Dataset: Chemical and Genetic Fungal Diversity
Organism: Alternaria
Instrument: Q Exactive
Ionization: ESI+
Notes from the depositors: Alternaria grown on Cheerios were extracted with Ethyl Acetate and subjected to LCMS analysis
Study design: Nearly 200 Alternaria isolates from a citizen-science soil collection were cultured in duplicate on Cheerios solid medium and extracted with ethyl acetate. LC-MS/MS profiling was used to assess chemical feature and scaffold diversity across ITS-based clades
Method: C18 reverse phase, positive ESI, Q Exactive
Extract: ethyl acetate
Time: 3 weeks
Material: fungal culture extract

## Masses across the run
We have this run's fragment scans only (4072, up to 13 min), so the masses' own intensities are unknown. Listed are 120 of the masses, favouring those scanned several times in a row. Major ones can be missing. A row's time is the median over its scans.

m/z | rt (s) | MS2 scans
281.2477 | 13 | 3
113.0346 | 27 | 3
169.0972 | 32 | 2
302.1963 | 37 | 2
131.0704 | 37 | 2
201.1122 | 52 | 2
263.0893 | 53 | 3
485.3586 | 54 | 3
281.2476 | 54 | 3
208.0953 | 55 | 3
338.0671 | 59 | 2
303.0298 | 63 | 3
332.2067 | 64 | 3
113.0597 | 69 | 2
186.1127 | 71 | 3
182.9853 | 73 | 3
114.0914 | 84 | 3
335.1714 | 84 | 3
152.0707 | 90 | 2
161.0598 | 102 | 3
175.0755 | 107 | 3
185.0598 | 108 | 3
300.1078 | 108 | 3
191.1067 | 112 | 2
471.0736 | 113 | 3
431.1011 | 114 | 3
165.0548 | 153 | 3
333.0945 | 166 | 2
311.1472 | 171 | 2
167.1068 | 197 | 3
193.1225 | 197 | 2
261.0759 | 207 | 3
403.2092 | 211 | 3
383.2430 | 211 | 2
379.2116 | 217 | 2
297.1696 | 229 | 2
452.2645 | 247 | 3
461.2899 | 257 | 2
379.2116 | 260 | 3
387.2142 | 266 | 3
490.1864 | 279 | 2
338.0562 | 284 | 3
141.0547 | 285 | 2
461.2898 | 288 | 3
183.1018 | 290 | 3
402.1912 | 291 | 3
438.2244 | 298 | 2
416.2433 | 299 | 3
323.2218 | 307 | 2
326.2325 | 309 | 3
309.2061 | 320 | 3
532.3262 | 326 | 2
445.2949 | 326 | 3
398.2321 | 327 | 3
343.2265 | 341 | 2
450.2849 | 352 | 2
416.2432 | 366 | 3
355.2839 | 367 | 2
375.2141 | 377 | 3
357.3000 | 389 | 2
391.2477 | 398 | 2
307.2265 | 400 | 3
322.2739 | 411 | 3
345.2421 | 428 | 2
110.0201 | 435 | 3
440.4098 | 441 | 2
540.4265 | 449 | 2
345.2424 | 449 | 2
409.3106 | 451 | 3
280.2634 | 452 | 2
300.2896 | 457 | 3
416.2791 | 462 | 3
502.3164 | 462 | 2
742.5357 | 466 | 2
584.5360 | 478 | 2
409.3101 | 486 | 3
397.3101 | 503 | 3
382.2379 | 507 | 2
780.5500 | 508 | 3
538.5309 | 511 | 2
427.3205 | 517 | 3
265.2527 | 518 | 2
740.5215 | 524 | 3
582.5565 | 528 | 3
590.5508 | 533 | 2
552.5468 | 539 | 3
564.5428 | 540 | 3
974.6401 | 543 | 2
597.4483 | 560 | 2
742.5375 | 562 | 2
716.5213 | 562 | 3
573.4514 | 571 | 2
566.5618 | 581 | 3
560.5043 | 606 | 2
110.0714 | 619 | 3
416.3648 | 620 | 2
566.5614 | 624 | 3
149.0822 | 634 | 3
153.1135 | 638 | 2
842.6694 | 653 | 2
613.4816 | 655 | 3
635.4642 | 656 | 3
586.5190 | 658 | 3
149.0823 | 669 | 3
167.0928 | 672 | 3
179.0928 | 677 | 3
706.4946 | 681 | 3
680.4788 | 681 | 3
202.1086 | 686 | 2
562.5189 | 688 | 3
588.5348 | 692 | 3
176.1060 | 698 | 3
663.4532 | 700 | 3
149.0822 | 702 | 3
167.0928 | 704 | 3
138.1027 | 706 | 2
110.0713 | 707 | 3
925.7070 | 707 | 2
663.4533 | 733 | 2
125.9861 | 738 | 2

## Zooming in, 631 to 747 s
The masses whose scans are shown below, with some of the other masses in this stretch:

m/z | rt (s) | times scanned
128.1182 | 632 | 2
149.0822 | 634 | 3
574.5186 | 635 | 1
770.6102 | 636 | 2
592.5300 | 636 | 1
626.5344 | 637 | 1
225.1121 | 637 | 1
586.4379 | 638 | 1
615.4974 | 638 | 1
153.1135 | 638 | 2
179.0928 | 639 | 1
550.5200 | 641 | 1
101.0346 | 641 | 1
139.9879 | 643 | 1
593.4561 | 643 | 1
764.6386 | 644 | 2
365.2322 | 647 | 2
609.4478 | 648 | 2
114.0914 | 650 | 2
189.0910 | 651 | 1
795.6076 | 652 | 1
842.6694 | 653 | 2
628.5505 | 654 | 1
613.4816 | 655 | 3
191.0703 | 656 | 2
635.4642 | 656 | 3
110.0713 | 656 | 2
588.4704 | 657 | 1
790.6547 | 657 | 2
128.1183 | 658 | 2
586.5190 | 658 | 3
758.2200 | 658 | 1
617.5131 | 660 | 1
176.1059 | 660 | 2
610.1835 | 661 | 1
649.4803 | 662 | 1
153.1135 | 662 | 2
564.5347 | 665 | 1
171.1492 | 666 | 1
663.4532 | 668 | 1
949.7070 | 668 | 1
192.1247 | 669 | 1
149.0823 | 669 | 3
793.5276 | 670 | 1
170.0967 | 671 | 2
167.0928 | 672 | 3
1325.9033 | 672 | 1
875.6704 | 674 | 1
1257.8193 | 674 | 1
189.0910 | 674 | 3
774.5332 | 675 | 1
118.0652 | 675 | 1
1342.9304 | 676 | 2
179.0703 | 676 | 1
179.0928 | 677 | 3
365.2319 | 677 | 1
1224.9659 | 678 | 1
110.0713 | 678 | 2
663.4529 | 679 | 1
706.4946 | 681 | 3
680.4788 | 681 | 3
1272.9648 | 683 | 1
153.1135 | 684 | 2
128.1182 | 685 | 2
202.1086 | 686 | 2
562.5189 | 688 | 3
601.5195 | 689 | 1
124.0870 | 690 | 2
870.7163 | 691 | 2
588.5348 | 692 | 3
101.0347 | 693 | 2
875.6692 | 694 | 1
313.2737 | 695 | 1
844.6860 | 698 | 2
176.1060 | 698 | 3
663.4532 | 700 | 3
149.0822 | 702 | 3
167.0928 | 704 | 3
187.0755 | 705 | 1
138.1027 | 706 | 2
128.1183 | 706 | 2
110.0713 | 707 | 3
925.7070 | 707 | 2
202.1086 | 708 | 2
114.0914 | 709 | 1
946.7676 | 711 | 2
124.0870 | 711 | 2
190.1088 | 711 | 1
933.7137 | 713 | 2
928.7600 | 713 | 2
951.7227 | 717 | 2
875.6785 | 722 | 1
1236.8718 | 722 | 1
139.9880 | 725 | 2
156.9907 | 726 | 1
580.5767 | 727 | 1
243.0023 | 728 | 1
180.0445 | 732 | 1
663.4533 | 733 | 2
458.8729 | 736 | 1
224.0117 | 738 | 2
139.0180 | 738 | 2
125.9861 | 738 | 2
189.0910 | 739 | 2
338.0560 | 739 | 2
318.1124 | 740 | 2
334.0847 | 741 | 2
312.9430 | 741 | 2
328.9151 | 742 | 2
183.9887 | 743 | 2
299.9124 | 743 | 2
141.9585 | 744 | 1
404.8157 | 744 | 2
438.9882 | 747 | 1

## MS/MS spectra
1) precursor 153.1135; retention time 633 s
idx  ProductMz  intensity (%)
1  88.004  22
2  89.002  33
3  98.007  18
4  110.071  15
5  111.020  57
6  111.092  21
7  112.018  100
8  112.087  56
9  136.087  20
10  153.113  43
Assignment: Composition C7H13N4+; not identified further. Some main peaks are unassigned, so the spectrum may be mixed.

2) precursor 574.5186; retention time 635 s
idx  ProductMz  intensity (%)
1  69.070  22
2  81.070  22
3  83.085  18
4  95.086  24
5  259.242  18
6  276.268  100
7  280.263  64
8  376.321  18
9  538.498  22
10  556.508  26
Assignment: Likely the lipid Cer 37:4;O2 (C37H67NO3, [M+H]+).
Peaks:
  69.070 C5H9+
  81.070 C6H9+
  83.085 C6H11+
  95.086 C7H11+
  259.242 C19H31+
  276.268 C19H34N+
  280.263 C18H34NO+
  376.321 C24H42NO2+ (loss of C13H26O)
  538.498 C37H64NO+ (loss of 2 H2O)
  556.508 C37H66NO2+ (loss of H2O)

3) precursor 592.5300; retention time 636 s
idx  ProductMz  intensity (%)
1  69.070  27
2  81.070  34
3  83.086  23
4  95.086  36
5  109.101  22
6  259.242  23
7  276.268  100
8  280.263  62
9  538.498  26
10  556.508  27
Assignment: Tentative composition C37H70NO4+.
Peaks:
  69.070 C5H9+
  81.070 C6H9+
  83.086 C6H11+
  95.086 C7H11+
  109.101 C8H13+
  259.242 C19H31+
  276.268 C19H34N+
  280.263 C18H34NO+
  538.498 C37H64NO+ (loss of 3 H2O)
  556.508 C37H66NO2+ (loss of 2 H2O)

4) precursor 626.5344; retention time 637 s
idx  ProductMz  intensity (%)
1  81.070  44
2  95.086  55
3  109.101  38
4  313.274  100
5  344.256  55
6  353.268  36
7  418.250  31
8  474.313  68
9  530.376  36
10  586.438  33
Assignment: Tentative composition C37H72NO6+.
Peaks:
  81.070 C6H9+
  95.086 C7H11+
  109.101 C8H13+
  313.274 C19H37O3+
  353.268 C21H37O4+

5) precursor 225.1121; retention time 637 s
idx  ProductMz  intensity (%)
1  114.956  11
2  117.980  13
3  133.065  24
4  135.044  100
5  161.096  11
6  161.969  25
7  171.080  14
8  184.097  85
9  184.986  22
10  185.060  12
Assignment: C12H17O4+; most likely C12H16O4 as [M+H]+. No structure assigned. Some main peaks are unassigned, so the spectrum may be mixed.

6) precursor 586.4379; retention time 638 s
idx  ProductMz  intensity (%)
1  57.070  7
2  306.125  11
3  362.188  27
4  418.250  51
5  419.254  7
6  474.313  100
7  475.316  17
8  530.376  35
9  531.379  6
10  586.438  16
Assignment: C36H61NO3P+; most likely C36H60NO3P as [M+H]+. No structure assigned.
Chance of each structure for C36H60NO3P [M+H]+:
  CCCCN(CCCC)P(=O)(Oc1ccc(C(C)(C)C)cc1C(C)(C)C)Oc1ccc(C(C)(C)C)cc1C(C)(C)C (in silico): 11%
  CC(C)(C)c1cc(C(C)(C)C)c(OP(N)(=O)Oc2c(C(C)(C)C)cc(C(C)(C)C)cc2C(C)(C)C)c(C(C)(C)C)c1 (in silico): 3%
  other: 86%
Peaks:
  57.070 C4H9+
  306.125 C16H21NO3P+
  362.188 C20H29NO3P+
  418.250 C24H37NO3P+ (loss of C12H24)
  474.313 C28H45NO3P+ (loss of C8H16)
  530.376 C32H53NO3P+ (loss of C4H8)
  586.438 C36H61NO3P+ (precursor)

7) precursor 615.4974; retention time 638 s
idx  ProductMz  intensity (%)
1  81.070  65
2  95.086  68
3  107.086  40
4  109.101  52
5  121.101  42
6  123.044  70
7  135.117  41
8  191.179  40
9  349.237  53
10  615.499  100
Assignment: Tentative composition C39H67O5+. A better scan would help confirm this.
Peaks:
  81.070 C6H9+
  95.086 C7H11+
  107.086 C8H11+
  109.101 C8H13+
  123.044 C7H7O2+
  135.117 C10H15+
  191.179 C14H23+
  349.237 C21H33O4+
  615.499 C39H67O5+ (precursor)

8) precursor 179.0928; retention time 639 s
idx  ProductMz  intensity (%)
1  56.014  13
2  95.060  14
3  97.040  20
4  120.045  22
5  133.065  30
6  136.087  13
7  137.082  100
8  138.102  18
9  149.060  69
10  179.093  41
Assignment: Tentative composition C8H11N4O+.
Peaks:
  95.060 C5H7N2+ (loss of C3H4N2O)
  97.040 C4H5N2O+ (loss of C4H6N2)
  120.045 C7H6NO+ (loss of CH5N3)
  136.087 C7H10N3+ (loss of HNCO)
  137.082 C6H9N4+ (loss of C2H2O)
  179.093 C8H11N4O+ (precursor)

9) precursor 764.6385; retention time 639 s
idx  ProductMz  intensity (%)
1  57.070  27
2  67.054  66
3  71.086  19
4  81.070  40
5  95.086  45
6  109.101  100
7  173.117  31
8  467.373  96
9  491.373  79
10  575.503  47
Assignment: Tentative composition C46H86NO7+.
Peaks:
  57.070 C4H9+
  67.054 C5H7+
  71.086 C5H11+
  81.070 C6H9+
  95.086 C7H11+
  109.101 C8H13+
  173.117 C9H17O3+
  467.373 C28H51O5+
  491.373 C30H51O5+
  575.503 C37H67O4+ (loss of C9H19NO3)

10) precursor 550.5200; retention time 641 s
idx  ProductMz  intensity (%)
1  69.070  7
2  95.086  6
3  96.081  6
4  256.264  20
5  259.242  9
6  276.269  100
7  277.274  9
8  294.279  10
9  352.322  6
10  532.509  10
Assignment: Lipid Cer 35:2;O2 (C35H67NO3, [M+H]+); chains and positions are not fixed.
Peaks:
  69.070 C5H9+
  95.086 C7H11+
  96.081 C6H10N+
  256.264 C16H34NO+
  259.242 C19H31+
  276.269 C19H34N+
  294.279 C19H36NO+
  352.322 C22H42NO2+ (loss of C13H26O)
  532.509 C35H66NO2+ (loss of H2O)

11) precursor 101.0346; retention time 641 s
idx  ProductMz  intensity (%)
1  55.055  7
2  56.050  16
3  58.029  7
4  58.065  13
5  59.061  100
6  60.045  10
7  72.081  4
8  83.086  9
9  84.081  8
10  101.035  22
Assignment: C3H5N2O2+; most likely C3H4N2O2 as [M+H]+. No structure assigned. Some main peaks are unassigned, so the spectrum may be mixed.

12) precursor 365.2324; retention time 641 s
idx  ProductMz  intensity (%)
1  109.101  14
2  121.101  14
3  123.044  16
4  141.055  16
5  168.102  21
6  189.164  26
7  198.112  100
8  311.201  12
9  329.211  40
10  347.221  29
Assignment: C21H33O5+; most likely C21H32O5 as [M+H]+. No structure assigned.
Peaks:
  109.101 C8H13+
  123.044 C7H7O2+
  141.055 C7H9O3+
  189.164 C14H21+ (loss of C7H12O5)
  311.201 C21H27O2+ (loss of 3 H2O)
  329.211 C21H29O3+ (loss of 2 H2O)
  347.221 C21H31O4+ (loss of H2O)

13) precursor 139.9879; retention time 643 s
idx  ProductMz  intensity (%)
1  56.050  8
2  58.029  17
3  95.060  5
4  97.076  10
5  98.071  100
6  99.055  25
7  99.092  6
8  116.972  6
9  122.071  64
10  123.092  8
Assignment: No confident match or formula.

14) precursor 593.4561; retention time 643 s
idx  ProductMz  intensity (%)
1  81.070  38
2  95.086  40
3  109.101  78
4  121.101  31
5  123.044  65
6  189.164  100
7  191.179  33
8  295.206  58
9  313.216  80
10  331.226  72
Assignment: Tentative composition C39H61O4+.
Peaks:
  81.070 C6H9+
  95.086 C7H11+
  109.101 C8H13+
  123.044 C7H7O2+
  189.164 C14H21+
  191.179 C14H23+
  295.206 C21H27O+
  313.216 C21H29O2+
  331.226 C21H31O3+

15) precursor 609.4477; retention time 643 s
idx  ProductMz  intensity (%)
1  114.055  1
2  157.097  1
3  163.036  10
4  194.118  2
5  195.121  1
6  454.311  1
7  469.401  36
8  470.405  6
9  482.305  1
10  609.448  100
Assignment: Tentative composition C37H62NaO5+. This ion alone may not settle the call.
Peaks:
  163.036 C7H8NaO3+
  469.401 C30H54NaO2+ (loss of C7H8O3)
  609.448 C37H62NaO5+ (precursor)

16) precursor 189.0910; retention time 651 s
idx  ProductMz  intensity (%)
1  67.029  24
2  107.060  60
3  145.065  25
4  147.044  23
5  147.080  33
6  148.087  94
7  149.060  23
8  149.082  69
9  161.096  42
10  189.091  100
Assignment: Tentative composition C12H13O2+. Possibly formed in the source.

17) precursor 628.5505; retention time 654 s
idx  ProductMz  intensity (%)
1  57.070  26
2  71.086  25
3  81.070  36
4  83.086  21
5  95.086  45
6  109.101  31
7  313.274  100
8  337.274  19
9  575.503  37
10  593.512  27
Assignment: Composition C37H74NO6+; not identified further.
Peaks:
  57.070 C4H9+
  71.086 C5H11+
  81.070 C6H9+
  83.086 C6H11+
  95.086 C7H11+
  109.101 C8H13+
  313.274 C19H37O3+
  337.274 C21H37O3+
  575.503 C37H67O4+ (loss of 2 H2O + NH3)
  593.512 C37H69O5+ (loss of H2O + NH3)

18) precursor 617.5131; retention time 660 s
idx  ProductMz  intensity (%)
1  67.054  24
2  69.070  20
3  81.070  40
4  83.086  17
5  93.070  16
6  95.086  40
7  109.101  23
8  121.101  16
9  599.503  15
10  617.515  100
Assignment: Tentative composition C39H69O5+.
Peaks:
  67.054 C5H7+
  69.070 C5H9+
  81.070 C6H9+
  83.086 C6H11+
  93.070 C7H9+
  95.086 C7H11+
  109.101 C8H13+
  599.503 C39H67O4+ (loss of H2O)
  617.515 C39H69O5+ (precursor)

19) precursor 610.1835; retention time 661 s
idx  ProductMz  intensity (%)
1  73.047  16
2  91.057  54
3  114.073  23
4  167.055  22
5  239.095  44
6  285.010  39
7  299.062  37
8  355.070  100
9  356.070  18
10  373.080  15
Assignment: Likely siloxane background ion.

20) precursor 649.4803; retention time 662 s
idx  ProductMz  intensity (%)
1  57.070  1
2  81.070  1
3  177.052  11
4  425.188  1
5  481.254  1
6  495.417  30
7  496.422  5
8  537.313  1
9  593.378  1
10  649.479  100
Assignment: Tentative composition C37H70KO6+. This ion alone may not settle the call.
Peaks:
  495.417 C29H60KO3+ (loss of C8H10O3)
  649.479 C37H70KO6+ (precursor)

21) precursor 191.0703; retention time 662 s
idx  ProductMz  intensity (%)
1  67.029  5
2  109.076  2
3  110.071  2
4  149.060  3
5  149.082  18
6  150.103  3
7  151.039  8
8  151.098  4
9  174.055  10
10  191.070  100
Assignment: Tentative composition C11H11O3+. This ion alone may not settle the call.

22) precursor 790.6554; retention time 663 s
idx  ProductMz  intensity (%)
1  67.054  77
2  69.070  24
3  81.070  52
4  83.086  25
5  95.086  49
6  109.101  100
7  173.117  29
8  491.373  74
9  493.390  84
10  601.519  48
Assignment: C48H88NO7+; most likely C48H84O7 as [M+NH4]+. No structure assigned.
Peaks:
  67.054 C5H7+
  69.070 C5H9+
  81.070 C6H9+
  83.086 C6H11+
  95.086 C7H11+
  109.101 C8H13+
  173.117 C9H17O3+
  491.373 C30H51O5+
  493.390 C30H53O5+
  601.519 C39H69O4+ (loss of C9H19NO3)

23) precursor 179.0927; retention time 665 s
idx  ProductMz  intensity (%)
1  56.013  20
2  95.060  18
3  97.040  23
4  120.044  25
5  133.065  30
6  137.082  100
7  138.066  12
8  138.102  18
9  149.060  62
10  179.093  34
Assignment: Tentative composition C8H11N4O+.
Peaks:
  56.013 C2H2NO+ (loss of C6H9N3)
  95.060 C5H7N2+ (loss of C3H4N2O)
  97.040 C4H5N2O+ (loss of C4H6N2)
  120.044 C7H6NO+ (loss of CH5N3)
  137.082 C6H9N4+ (loss of C2H2O)
  138.066 C6H8N3O+ (loss of C2H3N)
  179.093 C8H11N4O+ (precursor)

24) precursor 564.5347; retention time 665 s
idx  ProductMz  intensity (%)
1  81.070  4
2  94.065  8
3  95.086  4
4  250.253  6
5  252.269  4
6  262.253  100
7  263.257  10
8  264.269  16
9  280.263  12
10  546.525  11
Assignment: A weak lead: Cer 36:2;O2, C36H69NO3, [M+H]+.
Peaks:
  94.065 C6H8N+
  250.253 C17H32N+
  252.269 C17H34N+
  262.253 C18H32N+
  264.269 C18H34N+
  280.263 C18H34NO+
  546.525 C36H68NO2+ (loss of H2O)

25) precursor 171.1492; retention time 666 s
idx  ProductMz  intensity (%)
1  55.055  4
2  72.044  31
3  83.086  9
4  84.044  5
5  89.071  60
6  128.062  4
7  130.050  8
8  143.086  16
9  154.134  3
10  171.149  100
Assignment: [M+H]+ of C9H18N2O; best candidate, uncertain: 3-Cyclohexyl-1,1-dimethylurea, CN(C)C(=O)NC1CCCCC1.
Chance of each structure for C9H18N2O [M+H]+:
  3-Cyclohexyl-1,1-dimethylurea, CN(C)C(=O)NC1CCCCC1: 62%
  other: 38%
Peaks:
  55.055 C4H7+ (loss of C5H12N2O)
  72.044 C3H6NO+ (loss of C6H13N)
  83.086 C6H11+ (loss of C3H8N2O)
  84.044 C4H6NO+ (loss of C5H13N)
  89.071 C3H9N2O+ (loss of C6H10)
  171.149 C9H19N2O+ (precursor)

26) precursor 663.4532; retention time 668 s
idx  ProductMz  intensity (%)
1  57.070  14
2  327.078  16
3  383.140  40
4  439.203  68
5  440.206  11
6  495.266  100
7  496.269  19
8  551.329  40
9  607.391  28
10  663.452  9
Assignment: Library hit: Tris(2,4-di-tert-butylphenyl)phosphate; C42H63O4P; [M+H]+; CC(C)(C)c1ccc(OP(=O)(Oc2ccc(C(C)(C)C)cc2C(C)(C)C)Oc2ccc(C(C)(C)C)cc2C(C)(C)C)c(C(C)(C)C)c1. Stereochemistry is not determined.
Peaks:
  327.078 C18H16O4P+
  383.140 C22H24O4P+
  439.203 C26H32O4P+
  495.266 C30H40O4P+ (loss of C12H24)
  551.329 C34H48O4P+ (loss of C8H16)
  607.391 C38H56O4P+ (loss of C4H8)
  663.452 C42H64O4P+ (precursor)

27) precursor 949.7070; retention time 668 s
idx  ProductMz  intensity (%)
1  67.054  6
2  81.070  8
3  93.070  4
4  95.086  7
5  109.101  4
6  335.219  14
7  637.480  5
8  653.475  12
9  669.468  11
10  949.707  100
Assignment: By mass alone: 109.101 C8H13+, 95.086 C7H11+, 93.070 C7H9+, 81.070 C6H9+, 67.054 C5H7+.

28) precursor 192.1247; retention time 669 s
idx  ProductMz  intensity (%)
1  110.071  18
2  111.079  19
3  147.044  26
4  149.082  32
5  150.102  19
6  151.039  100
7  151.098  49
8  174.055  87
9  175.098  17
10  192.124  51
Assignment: Tentative composition C9H14N5+.

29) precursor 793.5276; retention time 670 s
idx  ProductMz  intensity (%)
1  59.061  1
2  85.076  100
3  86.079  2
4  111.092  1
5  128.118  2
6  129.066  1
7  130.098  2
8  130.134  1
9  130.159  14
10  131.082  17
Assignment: By mass alone: 131.082 C5H11N2O2+, 130.159 C8H20N+, 85.076 C4H9N2+.

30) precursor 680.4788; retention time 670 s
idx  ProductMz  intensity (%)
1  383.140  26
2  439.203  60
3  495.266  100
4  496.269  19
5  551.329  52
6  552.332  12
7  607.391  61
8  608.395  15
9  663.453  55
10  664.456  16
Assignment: Likely Tris(2,4-di-tert-butylphenyl)phosphate, CC(C)(C)c1ccc(OP(=O)(Oc2ccc(C(C)(C)C)cc2C(C)(C)C)Oc2ccc(C(C)(C)C)cc2C(C)(C)C)c(C(C)(C)C)c1 (C42H63O4P, [M+NH4]+).
Chance of each structure for C42H63O4P [M+NH4]+:
  Tris(2,4-di-tert-butylphenyl)phosphate, CC(C)(C)c1ccc(OP(=O)(Oc2ccc(C(C)(C)C)cc2C(C)(C)C)Oc2ccc(C(C)(C)C)cc2C(C)(C)C)c(C(C)(C)C)c1: 86%
  other: 14%
Peaks:
  383.140 C22H24O4P+
  439.203 C26H32O4P+
  495.266 C30H40O4P+ (loss of C12H27N)
  551.329 C34H48O4P+ (loss of C8H19N)
  607.391 C38H56O4P+ (loss of C4H11N)
  663.453 C42H64O4P+ (loss of NH3)

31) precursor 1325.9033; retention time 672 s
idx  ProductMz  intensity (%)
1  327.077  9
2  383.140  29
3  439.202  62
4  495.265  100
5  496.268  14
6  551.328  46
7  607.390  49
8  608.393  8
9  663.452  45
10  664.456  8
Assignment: Appears at about the same time as scan 26, and together they fit one molecule, C42H63O4P, as [M+H]+ there and [2M+H]+ here. Likely Tris(2,4-di-tert-butylphenyl)phosphate, CC(C)(C)c1ccc(OP(=O)(Oc2ccc(C(C)(C)C)cc2C(C)(C)C)Oc2ccc(C(C)(C)C)cc2C(C)(C)C)c(C(C)(C)C)c1 (C42H63O4P, [2M+H]+). Likely class: Organic phosphoric acids and derivatives. This ion alone may not settle the call.
Peaks:
  327.077 C18H16O4P+
  383.140 C22H24O4P+

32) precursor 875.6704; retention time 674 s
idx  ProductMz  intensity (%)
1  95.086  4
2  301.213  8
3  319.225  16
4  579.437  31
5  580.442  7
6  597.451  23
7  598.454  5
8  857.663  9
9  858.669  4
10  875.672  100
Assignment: Tentative composition C54H92NaO7+.
Peaks:
  95.086 C7H11+
  319.225 C18H32NaO3+
  579.437 C36H60NaO4+
  857.663 C54H90NaO6+ (loss of H2O)
  875.672 C54H92NaO7+ (precursor)

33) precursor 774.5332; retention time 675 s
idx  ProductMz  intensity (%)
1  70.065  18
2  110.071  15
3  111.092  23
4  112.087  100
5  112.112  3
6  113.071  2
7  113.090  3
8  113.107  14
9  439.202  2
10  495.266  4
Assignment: By mass alone: 113.107 C6H13N2+, 112.087 C5H10N3+, 111.092 C6H11N2+, 110.071 C5H8N3+, 70.065 C4H8N+. Possible markers: 70.065 (proline immonium).

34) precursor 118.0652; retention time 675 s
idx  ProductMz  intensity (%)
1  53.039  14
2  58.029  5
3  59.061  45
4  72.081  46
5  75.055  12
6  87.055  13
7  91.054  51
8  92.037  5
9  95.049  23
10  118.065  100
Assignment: Tentative composition C8H8N+.

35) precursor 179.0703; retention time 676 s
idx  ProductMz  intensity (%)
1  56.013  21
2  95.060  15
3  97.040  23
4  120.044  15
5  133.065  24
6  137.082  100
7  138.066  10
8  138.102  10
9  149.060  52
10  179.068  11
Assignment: C10H11O3+; most likely C10H10O3 as [M+H]+. No structure assigned. Some main peaks are unassigned, so the spectrum may be mixed.

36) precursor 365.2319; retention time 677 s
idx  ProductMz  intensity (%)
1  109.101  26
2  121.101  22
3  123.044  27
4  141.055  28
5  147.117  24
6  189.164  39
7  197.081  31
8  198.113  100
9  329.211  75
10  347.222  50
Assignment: C21H33O5+; most likely C21H32O5 as [M+H]+. No structure assigned.
Peaks:
  109.101 C8H13+
  123.044 C7H7O2+
  141.055 C7H9O3+
  147.117 C11H15+
  189.164 C14H21+ (loss of C7H12O5)
  197.081 C10H13O4+ (loss of C11H20O)
  329.211 C21H29O3+ (loss of 2 H2O)
  347.222 C21H31O4+ (loss of H2O)

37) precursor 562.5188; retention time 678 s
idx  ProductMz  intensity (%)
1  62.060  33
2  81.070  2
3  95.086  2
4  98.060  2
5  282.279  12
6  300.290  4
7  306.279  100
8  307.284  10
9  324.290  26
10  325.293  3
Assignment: C36H68NO3+; most likely C36H67NO3 as [M+H]+. No structure assigned.
Chance of each structure for C36H67NO3 [M+H]+:
  CCCCCC=CCC=CCCCCCCCC(=O)NCCOC(=O)CCCCCCCCCCCCCCC (in silico): 15%
  N-hexadecanoyl-N-(2-hydroxyethyl)octadeca-9,12-dienamide, CCCCCC=CCC=CCCCCCCCC(=O)N(CCO)C(=O)CCCCCCCCCCCCCCC: 7%
  2-(hexadecanoylamino)ethyl (9Z,12Z)-octadeca-9,12-dienoate, CCCCCC=CCC=CCCCCCCCC(=O)OCCNC(=O)CCCCCCCCCCCCCCC: 6%
  other: 72%
Peaks:
  62.060 C2H8NO+
  282.279 C18H36NO+
  306.279 C20H36NO+
  324.290 C20H38NO2+

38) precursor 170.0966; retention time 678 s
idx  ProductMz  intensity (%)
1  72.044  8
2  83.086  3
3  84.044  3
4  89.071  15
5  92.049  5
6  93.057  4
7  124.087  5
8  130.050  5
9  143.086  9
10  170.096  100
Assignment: Tentative composition C12H12N+.

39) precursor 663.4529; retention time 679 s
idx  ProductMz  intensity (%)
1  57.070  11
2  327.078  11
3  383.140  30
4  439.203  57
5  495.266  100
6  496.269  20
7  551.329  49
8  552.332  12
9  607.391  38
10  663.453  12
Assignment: Elutes with scan 30, and the two masses fit one molecule, C42H63O4P, as [M+NH4]+ there and [M+H]+ here. [M+H]+, C42H63O4P, CC(C)(C)c1ccc(OP(=O)(Oc2ccc(C(C)(C)C)cc2C(C)(C)C)Oc2ccc(C(C)(C)C)cc2C(C)(C)C)c(C(C)(C)C)c1, Tris(2,4-di-tert-butylphenyl)phosphate [level 2].
Peaks:
  327.078 C18H16O4P+
  383.140 C22H24O4P+
  439.203 C26H32O4P+
  495.266 C30H40O4P+ (loss of C12H24)
  551.329 C34H48O4P+ (loss of C8H16)
  607.391 C38H56O4P+ (loss of C4H8)
  663.453 C42H64O4P+ (precursor)

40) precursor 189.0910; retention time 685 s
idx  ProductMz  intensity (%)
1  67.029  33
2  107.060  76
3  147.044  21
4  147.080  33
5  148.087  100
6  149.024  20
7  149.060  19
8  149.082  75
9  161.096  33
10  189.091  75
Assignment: Tentative composition C12H13O2+. Possibly formed in the source.

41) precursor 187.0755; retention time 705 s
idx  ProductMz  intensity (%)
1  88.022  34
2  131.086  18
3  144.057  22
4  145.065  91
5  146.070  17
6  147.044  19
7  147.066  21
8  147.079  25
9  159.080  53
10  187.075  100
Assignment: C12H11O2+; most likely C12H10O2 as [M+H]+. No structure assigned.
Peaks:
  131.086 C10H11+ (loss of C2O2)
  144.057 C10H8O+•
  145.065 C10H9O+ (loss of C2H2O)
  147.044 C9H7O2+ (loss of C3H4)
  159.080 C11H11O+ (loss of CO)
  187.075 C12H11O2+ (precursor)

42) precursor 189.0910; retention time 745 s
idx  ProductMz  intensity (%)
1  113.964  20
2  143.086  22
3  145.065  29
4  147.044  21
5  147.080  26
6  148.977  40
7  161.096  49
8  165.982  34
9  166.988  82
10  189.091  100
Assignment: Tentative composition C12H13O2+. Some main peaks are unassigned, so the spectrum may be mixed.

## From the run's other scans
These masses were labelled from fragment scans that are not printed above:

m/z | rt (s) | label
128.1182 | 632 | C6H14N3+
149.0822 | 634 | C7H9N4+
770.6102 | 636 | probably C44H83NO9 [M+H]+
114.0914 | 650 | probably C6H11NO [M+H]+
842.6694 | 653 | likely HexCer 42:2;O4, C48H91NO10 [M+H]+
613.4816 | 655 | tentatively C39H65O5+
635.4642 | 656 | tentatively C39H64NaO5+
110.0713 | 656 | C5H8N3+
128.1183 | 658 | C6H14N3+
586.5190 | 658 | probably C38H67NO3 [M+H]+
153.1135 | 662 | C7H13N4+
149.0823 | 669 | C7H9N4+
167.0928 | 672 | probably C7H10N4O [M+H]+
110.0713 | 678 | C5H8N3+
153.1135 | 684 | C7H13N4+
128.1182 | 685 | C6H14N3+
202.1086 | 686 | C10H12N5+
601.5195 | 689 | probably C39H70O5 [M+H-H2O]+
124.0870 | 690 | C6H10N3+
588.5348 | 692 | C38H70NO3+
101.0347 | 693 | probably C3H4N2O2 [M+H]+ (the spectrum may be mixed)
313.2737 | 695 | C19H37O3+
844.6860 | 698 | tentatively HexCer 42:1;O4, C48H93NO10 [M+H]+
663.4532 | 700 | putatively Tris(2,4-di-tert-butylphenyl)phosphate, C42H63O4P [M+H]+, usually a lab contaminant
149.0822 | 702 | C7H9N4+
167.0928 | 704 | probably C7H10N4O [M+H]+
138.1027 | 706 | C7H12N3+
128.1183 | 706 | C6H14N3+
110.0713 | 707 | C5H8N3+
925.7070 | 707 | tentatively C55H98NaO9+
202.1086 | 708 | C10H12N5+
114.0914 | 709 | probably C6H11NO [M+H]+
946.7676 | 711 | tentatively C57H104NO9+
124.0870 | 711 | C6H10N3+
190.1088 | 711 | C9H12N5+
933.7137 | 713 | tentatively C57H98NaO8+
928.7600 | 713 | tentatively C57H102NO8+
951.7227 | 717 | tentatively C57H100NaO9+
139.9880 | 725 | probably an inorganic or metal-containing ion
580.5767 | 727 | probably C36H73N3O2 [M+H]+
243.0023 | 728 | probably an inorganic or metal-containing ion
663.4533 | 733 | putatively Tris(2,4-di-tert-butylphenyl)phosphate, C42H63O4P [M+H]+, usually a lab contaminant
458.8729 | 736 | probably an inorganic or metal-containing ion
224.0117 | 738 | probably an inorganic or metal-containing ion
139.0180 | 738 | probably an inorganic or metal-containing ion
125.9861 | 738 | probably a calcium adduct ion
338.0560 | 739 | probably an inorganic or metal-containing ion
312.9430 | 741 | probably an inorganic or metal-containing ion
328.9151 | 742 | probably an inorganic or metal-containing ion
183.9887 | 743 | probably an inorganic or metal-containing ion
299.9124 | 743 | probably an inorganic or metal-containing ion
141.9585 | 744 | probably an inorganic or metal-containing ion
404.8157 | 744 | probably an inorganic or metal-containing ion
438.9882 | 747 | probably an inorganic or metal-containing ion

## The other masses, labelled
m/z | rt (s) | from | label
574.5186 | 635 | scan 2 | likely Cer 37:4;O2, C37H67NO3 [M+H]+
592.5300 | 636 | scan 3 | tentatively C37H70NO4+
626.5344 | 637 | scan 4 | tentatively C37H72NO6+
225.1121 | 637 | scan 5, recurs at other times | probably C12H16O4 [M+H]+ (the spectrum may be mixed) (perhaps background, or a peak's tail)
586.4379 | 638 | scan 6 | probably C36H60NO3P [M+H]+
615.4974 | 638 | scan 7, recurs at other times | tentatively C39H67O5+ (perhaps background, or a peak's tail)
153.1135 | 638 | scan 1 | probably C7H13N4+ (the spectrum may be mixed)
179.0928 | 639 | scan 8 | tentatively C8H11N4O+
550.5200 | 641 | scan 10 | Cer 35:2;O2, C35H67NO3 [M+H]+
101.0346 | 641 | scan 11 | probably C3H4N2O2 [M+H]+ (the spectrum may be mixed)
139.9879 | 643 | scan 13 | unknown
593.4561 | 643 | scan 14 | tentatively C39H61O4+
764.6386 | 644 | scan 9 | tentatively C46H86NO7+
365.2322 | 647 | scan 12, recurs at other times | probably C21H32O5 [M+H]+ (perhaps background, or a peak's tail)
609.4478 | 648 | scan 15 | tentatively C37H62NaO5+
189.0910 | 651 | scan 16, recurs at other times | tentatively C12H13O2+ (perhaps background, or a peak's tail)
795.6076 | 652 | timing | probably [M+Na]+ of the molecule that gives 790.6547 (C48H84O7)
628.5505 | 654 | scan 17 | C37H74NO6+
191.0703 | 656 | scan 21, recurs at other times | tentatively C11H11O3+ (perhaps background, or a peak's tail)
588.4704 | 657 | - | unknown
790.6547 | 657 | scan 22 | probably C48H84O7 [M+NH4]+
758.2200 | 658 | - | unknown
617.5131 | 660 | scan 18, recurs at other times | tentatively C39H69O5+ (perhaps background, or a peak's tail)
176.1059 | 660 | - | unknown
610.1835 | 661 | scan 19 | probably a siloxane background ion
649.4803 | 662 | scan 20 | tentatively C37H70KO6+
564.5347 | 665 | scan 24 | tentatively Cer 36:2;O2, C36H69NO3 [M+H]+
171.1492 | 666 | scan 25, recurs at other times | tentatively 3-Cyclohexyl-1,1-dimethylurea, C9H18N2O [M+H]+ (perhaps background, or a peak's tail)
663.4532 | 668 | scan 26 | putatively Tris(2,4-di-tert-butylphenyl)phosphate, C42H63O4P [M+H]+, usually a lab contaminant
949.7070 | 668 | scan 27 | unknown
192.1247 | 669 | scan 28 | tentatively C9H14N5+
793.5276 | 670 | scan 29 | unknown
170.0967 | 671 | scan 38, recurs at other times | tentatively C12H12N+ (perhaps background, or a peak's tail)
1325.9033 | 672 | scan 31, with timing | probably [2M+H]+ of the molecule that gives 663.4532 (putatively Tris(2,4-di-tert-butylphenyl)phosphate), usually a lab contaminant
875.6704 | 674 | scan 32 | tentatively C54H92NaO7+
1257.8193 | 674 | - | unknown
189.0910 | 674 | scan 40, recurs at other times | tentatively C12H13O2+ (perhaps background, or a peak's tail)
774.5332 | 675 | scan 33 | unknown
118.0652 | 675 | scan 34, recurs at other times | tentatively C8H8N+ (perhaps background, or a peak's tail)
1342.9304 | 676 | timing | probably [2M+NH4]+ of the molecule that gives 663.4529 (putatively Tris(2,4-di-tert-butylphenyl)phosphate), usually a lab contaminant
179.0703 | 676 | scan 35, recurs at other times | probably C10H10O3 [M+H]+ (the spectrum may be mixed) (perhaps background, or a peak's tail)
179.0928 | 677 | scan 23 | tentatively C8H11N4O+
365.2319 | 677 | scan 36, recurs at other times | probably C21H32O5 [M+H]+ (perhaps background, or a peak's tail)
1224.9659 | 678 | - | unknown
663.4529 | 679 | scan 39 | putatively Tris(2,4-di-tert-butylphenyl)phosphate, C42H63O4P [M+H]+, usually a lab contaminant
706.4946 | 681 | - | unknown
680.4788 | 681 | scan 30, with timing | probably [M+NH4]+ of the molecule that gives 663.4529 (putatively Tris(2,4-di-tert-butylphenyl)phosphate), usually a lab contaminant
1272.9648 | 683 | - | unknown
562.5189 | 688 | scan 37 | probably C36H67NO3 [M+H]+
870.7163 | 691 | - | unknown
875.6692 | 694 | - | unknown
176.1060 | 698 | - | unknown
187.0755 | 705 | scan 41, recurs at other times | probably C12H10O2 [M+H]+ (perhaps background, or a peak's tail)
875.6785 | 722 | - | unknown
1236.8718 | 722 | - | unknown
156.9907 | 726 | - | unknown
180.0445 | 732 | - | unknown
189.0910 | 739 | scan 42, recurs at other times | tentatively C12H13O2+ (the spectrum may be mixed) (perhaps background, or a peak's tail)
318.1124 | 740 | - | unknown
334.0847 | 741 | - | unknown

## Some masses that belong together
- At 657 s, 2 masses probably come from one molecule, C48H84O7: 790.6547 [M+NH4]+ and 795.6076 [M+Na]+.
- At 668 s, 2 masses probably come from one molecule, putatively Tris(2,4-di-tert-butylphenyl)phosphate (C42H63O4P), usually a lab contaminant: 663.4532 [M+H]+ and 1325.9033 [2M+H]+.
- At 679 s, 3 masses probably come from one molecule, putatively Tris(2,4-di-tert-butylphenyl)phosphate (C42H63O4P), usually a lab contaminant: 663.4529 [M+H]+, 680.4788 [M+NH4]+ and 1342.9304 [2M+NH4]+.